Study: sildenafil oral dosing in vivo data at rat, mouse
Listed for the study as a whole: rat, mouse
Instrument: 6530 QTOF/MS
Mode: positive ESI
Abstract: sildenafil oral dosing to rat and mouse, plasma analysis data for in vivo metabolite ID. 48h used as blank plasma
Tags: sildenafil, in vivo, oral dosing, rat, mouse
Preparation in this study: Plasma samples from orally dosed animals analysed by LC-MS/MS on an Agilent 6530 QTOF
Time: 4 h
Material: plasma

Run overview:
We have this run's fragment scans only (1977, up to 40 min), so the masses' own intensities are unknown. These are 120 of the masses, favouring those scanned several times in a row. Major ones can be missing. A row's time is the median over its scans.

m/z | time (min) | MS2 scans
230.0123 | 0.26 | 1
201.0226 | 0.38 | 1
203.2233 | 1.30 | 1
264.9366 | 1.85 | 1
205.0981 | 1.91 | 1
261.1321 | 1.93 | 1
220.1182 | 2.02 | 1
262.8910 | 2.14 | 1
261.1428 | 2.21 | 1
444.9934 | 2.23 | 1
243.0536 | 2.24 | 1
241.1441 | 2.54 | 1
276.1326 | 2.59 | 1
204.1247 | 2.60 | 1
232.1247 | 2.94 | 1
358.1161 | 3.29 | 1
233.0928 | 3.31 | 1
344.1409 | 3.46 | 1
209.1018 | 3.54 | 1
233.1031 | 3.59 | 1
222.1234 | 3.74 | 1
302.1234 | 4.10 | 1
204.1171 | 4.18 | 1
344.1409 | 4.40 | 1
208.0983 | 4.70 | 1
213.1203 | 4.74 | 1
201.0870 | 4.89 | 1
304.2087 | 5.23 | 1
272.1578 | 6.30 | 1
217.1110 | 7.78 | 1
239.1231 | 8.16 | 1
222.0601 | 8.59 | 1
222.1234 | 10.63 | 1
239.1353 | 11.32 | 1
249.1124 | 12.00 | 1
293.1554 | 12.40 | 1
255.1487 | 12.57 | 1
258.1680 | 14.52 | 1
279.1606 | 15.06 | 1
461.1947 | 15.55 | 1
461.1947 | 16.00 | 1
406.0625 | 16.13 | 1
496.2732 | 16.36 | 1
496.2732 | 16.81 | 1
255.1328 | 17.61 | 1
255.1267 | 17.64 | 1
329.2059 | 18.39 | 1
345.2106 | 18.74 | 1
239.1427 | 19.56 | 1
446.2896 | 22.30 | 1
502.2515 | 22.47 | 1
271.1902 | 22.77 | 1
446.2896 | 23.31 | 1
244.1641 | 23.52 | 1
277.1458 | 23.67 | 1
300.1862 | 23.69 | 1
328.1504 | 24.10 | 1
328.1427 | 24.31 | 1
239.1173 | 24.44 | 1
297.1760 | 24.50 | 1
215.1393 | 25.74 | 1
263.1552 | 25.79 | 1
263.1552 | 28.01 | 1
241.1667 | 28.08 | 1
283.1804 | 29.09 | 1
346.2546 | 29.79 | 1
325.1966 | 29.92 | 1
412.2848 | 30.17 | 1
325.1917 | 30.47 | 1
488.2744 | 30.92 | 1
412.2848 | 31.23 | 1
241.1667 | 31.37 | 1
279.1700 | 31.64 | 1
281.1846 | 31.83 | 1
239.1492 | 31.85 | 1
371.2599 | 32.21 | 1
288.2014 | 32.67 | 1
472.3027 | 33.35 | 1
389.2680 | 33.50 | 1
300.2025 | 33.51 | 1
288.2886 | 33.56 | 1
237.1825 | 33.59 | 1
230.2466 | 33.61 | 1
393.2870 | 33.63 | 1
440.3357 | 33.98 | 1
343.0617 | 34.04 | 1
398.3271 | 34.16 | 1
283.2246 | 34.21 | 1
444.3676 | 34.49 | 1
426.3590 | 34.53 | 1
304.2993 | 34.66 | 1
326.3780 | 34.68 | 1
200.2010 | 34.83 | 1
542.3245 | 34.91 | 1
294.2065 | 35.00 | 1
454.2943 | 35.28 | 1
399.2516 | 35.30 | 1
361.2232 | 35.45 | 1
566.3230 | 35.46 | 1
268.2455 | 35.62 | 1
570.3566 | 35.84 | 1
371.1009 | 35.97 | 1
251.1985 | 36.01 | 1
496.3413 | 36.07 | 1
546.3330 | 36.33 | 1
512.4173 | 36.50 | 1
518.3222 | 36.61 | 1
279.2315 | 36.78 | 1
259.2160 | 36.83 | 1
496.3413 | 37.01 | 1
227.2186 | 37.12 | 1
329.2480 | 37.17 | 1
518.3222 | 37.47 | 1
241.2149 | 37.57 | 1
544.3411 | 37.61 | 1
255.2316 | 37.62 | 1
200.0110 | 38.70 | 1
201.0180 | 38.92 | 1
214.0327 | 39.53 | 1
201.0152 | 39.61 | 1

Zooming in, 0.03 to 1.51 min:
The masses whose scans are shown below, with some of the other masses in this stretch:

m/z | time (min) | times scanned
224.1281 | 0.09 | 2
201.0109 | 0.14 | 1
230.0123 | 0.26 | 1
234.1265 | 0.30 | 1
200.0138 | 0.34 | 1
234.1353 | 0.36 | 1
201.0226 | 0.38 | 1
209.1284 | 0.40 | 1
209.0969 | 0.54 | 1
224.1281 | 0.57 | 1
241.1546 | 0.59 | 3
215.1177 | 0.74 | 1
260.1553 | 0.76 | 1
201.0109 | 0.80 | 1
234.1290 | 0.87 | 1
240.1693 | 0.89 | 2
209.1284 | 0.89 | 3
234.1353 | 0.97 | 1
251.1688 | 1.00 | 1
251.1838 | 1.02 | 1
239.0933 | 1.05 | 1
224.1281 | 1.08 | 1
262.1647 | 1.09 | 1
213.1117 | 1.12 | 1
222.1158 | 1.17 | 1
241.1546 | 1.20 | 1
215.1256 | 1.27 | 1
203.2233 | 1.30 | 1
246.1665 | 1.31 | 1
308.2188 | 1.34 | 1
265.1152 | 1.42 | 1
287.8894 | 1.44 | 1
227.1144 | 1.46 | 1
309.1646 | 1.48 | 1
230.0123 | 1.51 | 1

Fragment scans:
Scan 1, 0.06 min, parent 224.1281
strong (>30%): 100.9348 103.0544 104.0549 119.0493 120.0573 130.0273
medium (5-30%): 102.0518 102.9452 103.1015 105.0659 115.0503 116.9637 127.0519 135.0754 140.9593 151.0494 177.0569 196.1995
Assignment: Ion formula C12H18NO3+; adduct and structure open. Much of the strong signal is not assigned to this ion.

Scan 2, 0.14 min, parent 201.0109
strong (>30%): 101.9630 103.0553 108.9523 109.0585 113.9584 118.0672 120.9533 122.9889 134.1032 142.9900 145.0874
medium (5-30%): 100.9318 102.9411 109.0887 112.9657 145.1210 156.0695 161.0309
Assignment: Not annotated.

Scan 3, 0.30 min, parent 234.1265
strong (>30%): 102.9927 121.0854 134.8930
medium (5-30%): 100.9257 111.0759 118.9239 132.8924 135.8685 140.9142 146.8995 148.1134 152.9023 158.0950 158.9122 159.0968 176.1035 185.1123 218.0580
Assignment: No annotation.

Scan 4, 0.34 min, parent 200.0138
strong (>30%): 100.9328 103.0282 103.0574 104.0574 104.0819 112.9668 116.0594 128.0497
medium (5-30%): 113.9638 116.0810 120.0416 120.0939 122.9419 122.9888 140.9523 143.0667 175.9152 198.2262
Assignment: No confident match or formula.

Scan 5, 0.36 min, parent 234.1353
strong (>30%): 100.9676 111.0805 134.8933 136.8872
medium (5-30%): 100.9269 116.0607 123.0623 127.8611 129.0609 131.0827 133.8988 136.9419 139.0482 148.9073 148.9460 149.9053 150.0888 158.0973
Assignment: Small ions: 158.0973 C11H12N+.

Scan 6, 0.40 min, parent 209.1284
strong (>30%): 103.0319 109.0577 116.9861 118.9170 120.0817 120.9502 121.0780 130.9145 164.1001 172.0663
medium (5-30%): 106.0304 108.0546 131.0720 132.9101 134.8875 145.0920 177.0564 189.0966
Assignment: Small ions: 120.0817 C8H10N+. Possible markers: 120.0817 (phenylalanine immonium).

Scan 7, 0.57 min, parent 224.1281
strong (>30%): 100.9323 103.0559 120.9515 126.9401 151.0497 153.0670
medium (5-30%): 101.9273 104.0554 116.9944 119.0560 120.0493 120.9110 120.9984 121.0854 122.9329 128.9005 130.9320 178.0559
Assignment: Tentative composition C12H18NO3+. Much of the strong signal is not assigned to this ion.

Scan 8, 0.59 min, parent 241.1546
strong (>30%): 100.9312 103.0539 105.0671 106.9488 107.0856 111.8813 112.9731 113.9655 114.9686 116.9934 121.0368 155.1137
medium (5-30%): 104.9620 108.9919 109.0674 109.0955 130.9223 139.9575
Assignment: Tentative composition C12H21N2O3+. A better scan would help confirm this. Much of the strong signal is not assigned to this ion.

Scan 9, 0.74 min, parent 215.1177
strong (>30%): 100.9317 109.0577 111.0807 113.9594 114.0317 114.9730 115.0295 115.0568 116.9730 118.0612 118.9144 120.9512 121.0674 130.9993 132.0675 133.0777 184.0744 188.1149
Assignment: Neutral losses: CH5N to 184.0744.

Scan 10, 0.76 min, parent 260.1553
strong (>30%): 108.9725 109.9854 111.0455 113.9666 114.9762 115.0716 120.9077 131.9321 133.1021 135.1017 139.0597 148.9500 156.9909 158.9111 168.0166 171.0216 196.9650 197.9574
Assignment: Unassigned.

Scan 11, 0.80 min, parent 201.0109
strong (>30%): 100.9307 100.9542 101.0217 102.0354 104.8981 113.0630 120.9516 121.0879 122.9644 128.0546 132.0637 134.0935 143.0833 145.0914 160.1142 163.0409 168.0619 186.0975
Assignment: Neutral losses: C6H6 to 122.9644.

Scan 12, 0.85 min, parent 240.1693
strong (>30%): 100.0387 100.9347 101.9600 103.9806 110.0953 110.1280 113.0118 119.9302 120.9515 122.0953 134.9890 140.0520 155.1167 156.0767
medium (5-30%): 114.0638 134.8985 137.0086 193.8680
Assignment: No annotation.

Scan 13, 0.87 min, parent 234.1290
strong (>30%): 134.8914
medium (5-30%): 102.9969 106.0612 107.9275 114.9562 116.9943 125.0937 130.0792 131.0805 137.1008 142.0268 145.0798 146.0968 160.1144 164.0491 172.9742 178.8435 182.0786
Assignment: No confident match or formula.

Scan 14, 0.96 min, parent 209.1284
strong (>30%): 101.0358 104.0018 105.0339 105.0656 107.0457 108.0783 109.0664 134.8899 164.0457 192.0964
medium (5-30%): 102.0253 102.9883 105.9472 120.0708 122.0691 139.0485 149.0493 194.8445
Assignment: Tentative composition C11H17N2O2+. Much of the strong signal is not assigned to this ion.

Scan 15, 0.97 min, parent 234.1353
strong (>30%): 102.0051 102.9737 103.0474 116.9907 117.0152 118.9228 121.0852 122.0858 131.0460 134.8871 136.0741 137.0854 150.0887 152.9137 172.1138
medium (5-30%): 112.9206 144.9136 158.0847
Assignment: No confident match or formula.

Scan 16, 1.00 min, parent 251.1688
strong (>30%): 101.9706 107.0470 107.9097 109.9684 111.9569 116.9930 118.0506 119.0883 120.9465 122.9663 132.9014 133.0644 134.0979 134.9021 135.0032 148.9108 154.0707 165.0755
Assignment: Unassigned.

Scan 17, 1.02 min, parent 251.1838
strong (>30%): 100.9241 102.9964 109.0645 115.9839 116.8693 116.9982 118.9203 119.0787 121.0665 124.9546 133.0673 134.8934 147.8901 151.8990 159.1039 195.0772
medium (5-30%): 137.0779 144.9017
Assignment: No annotation.

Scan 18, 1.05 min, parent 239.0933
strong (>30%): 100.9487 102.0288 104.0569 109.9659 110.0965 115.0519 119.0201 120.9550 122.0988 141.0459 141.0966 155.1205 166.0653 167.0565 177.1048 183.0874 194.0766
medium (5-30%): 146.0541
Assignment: Small ions: 110.0965 C7H12N+.

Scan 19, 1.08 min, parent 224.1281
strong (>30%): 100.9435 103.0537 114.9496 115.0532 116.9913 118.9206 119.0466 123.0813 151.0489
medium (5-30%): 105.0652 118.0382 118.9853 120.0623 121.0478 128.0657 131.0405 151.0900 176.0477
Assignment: Tentative composition C12H18NO3+. Much of the strong signal is not assigned to this ion.

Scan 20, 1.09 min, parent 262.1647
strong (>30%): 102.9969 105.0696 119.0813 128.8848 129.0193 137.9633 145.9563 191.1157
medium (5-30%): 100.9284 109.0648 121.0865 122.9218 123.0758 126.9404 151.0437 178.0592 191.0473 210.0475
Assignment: Tentative composition C12H24NO5+. The call may need more than this one scan. Much of the strong signal is not assigned to this ion.

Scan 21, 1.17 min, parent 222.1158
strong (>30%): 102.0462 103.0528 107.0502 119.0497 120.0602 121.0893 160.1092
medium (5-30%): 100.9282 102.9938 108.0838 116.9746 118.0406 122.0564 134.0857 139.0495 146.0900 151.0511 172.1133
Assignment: Small ions: 172.1133 C12H14N+.

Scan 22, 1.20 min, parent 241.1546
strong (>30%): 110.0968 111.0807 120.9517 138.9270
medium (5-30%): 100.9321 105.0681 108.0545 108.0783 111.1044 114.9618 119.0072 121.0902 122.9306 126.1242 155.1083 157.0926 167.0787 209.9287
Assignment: Likely formula C12H20N2O3 ([M+H]+, ion C12H21N2O3+). Much of the strong signal is not assigned to this ion.

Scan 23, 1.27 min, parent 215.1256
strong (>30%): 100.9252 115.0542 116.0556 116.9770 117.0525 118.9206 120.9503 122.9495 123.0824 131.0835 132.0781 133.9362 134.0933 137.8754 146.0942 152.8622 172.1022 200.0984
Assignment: Unassigned.

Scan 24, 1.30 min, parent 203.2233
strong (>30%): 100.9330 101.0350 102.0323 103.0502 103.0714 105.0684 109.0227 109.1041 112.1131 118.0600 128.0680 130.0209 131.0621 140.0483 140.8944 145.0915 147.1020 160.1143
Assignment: Unknown.

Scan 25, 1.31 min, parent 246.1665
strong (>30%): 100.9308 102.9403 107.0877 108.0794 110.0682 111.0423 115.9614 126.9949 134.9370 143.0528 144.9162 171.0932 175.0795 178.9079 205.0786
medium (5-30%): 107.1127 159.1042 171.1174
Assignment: Not annotated.

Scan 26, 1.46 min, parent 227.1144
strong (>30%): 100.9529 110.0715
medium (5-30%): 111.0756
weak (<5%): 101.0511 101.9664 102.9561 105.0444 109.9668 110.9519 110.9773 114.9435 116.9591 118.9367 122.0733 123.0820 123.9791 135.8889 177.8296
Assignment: Likely formula C9H14N4O3 ([M+H]+, ion C9H15N4O3+). (p = 0.96). Likely class: Carboxylic acids and derivatives.
Annotated peaks: 110.0715: C5H8N3+
Structure candidates for C9H14N4O3 [M+H]+, most likely first: Carnosine, NCCC(=O)NC(Cc1cnc[nH]1)C(=O)O, p=0.04; Alanylhistidine, CC(N)C(=O)NC(Cc1cnc[nH]1)C(=O)O, p=0.04; 2-(ethylcarbamoylamino)-3-(1H-imidazol-5-yl)propanoic acid, CCNC(=O)NC(Cc1cnc[nH]1)C(=O)O, p=0.04; none of these, p=0.88

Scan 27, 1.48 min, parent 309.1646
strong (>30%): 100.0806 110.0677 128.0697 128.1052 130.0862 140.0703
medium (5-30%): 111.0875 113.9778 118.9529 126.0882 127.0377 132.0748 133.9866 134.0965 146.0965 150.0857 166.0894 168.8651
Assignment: Small ions: 146.0965 C10H12N+, 134.0965 C9H12N+.

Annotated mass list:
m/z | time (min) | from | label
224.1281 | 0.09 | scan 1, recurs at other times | probably C12H18NO3+ (the spectrum may be mixed) (perhaps background, or a peak's tail)
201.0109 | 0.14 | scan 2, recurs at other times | unlabelled (perhaps background, or a peak's tail)
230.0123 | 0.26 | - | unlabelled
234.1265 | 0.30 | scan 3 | unlabelled
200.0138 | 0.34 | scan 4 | unlabelled
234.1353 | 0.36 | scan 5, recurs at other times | unlabelled (perhaps background, or a peak's tail)
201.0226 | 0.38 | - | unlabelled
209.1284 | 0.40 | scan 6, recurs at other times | unlabelled (perhaps background, or a peak's tail)
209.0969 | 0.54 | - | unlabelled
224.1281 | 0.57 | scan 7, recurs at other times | tentatively C12H18NO3+ (the spectrum may be mixed) (perhaps background, or a peak's tail)
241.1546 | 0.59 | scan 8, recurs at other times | tentatively C12H21N2O3+ (the spectrum may be mixed) (perhaps background, or a peak's tail)
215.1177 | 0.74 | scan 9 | unlabelled
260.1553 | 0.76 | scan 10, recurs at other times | unlabelled (perhaps background, or a peak's tail)
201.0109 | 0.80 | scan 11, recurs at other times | unlabelled (perhaps background, or a peak's tail)
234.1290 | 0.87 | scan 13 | unlabelled
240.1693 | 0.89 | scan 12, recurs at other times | unlabelled (perhaps background, or a peak's tail)
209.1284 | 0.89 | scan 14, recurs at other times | tentatively C11H17N2O2+ (the spectrum may be mixed) (perhaps background, or a peak's tail)
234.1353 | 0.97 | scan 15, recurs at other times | unlabelled (perhaps background, or a peak's tail)
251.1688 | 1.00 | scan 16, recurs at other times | unlabelled (perhaps background, or a peak's tail)
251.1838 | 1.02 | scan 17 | unlabelled
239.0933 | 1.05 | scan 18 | unlabelled
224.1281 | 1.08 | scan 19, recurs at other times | tentatively C12H18NO3+ (the spectrum may be mixed) (perhaps background, or a peak's tail)
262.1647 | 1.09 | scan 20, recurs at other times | tentatively C12H24NO5+ (the spectrum may be mixed) (perhaps background, or a peak's tail)
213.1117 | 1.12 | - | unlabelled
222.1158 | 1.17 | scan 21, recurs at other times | unlabelled (perhaps background, or a peak's tail)
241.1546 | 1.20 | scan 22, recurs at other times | probably C12H20N2O3 [M+H]+ (the spectrum may be mixed) (perhaps background, or a peak's tail)
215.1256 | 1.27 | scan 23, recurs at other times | unlabelled (perhaps background, or a peak's tail)
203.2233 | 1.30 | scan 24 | unlabelled
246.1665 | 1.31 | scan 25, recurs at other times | unlabelled (perhaps background, or a peak's tail)
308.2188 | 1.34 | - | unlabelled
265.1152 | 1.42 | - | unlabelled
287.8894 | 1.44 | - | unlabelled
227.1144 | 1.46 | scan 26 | probably C9H14N4O3 [M+H]+
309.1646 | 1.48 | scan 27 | unlabelled
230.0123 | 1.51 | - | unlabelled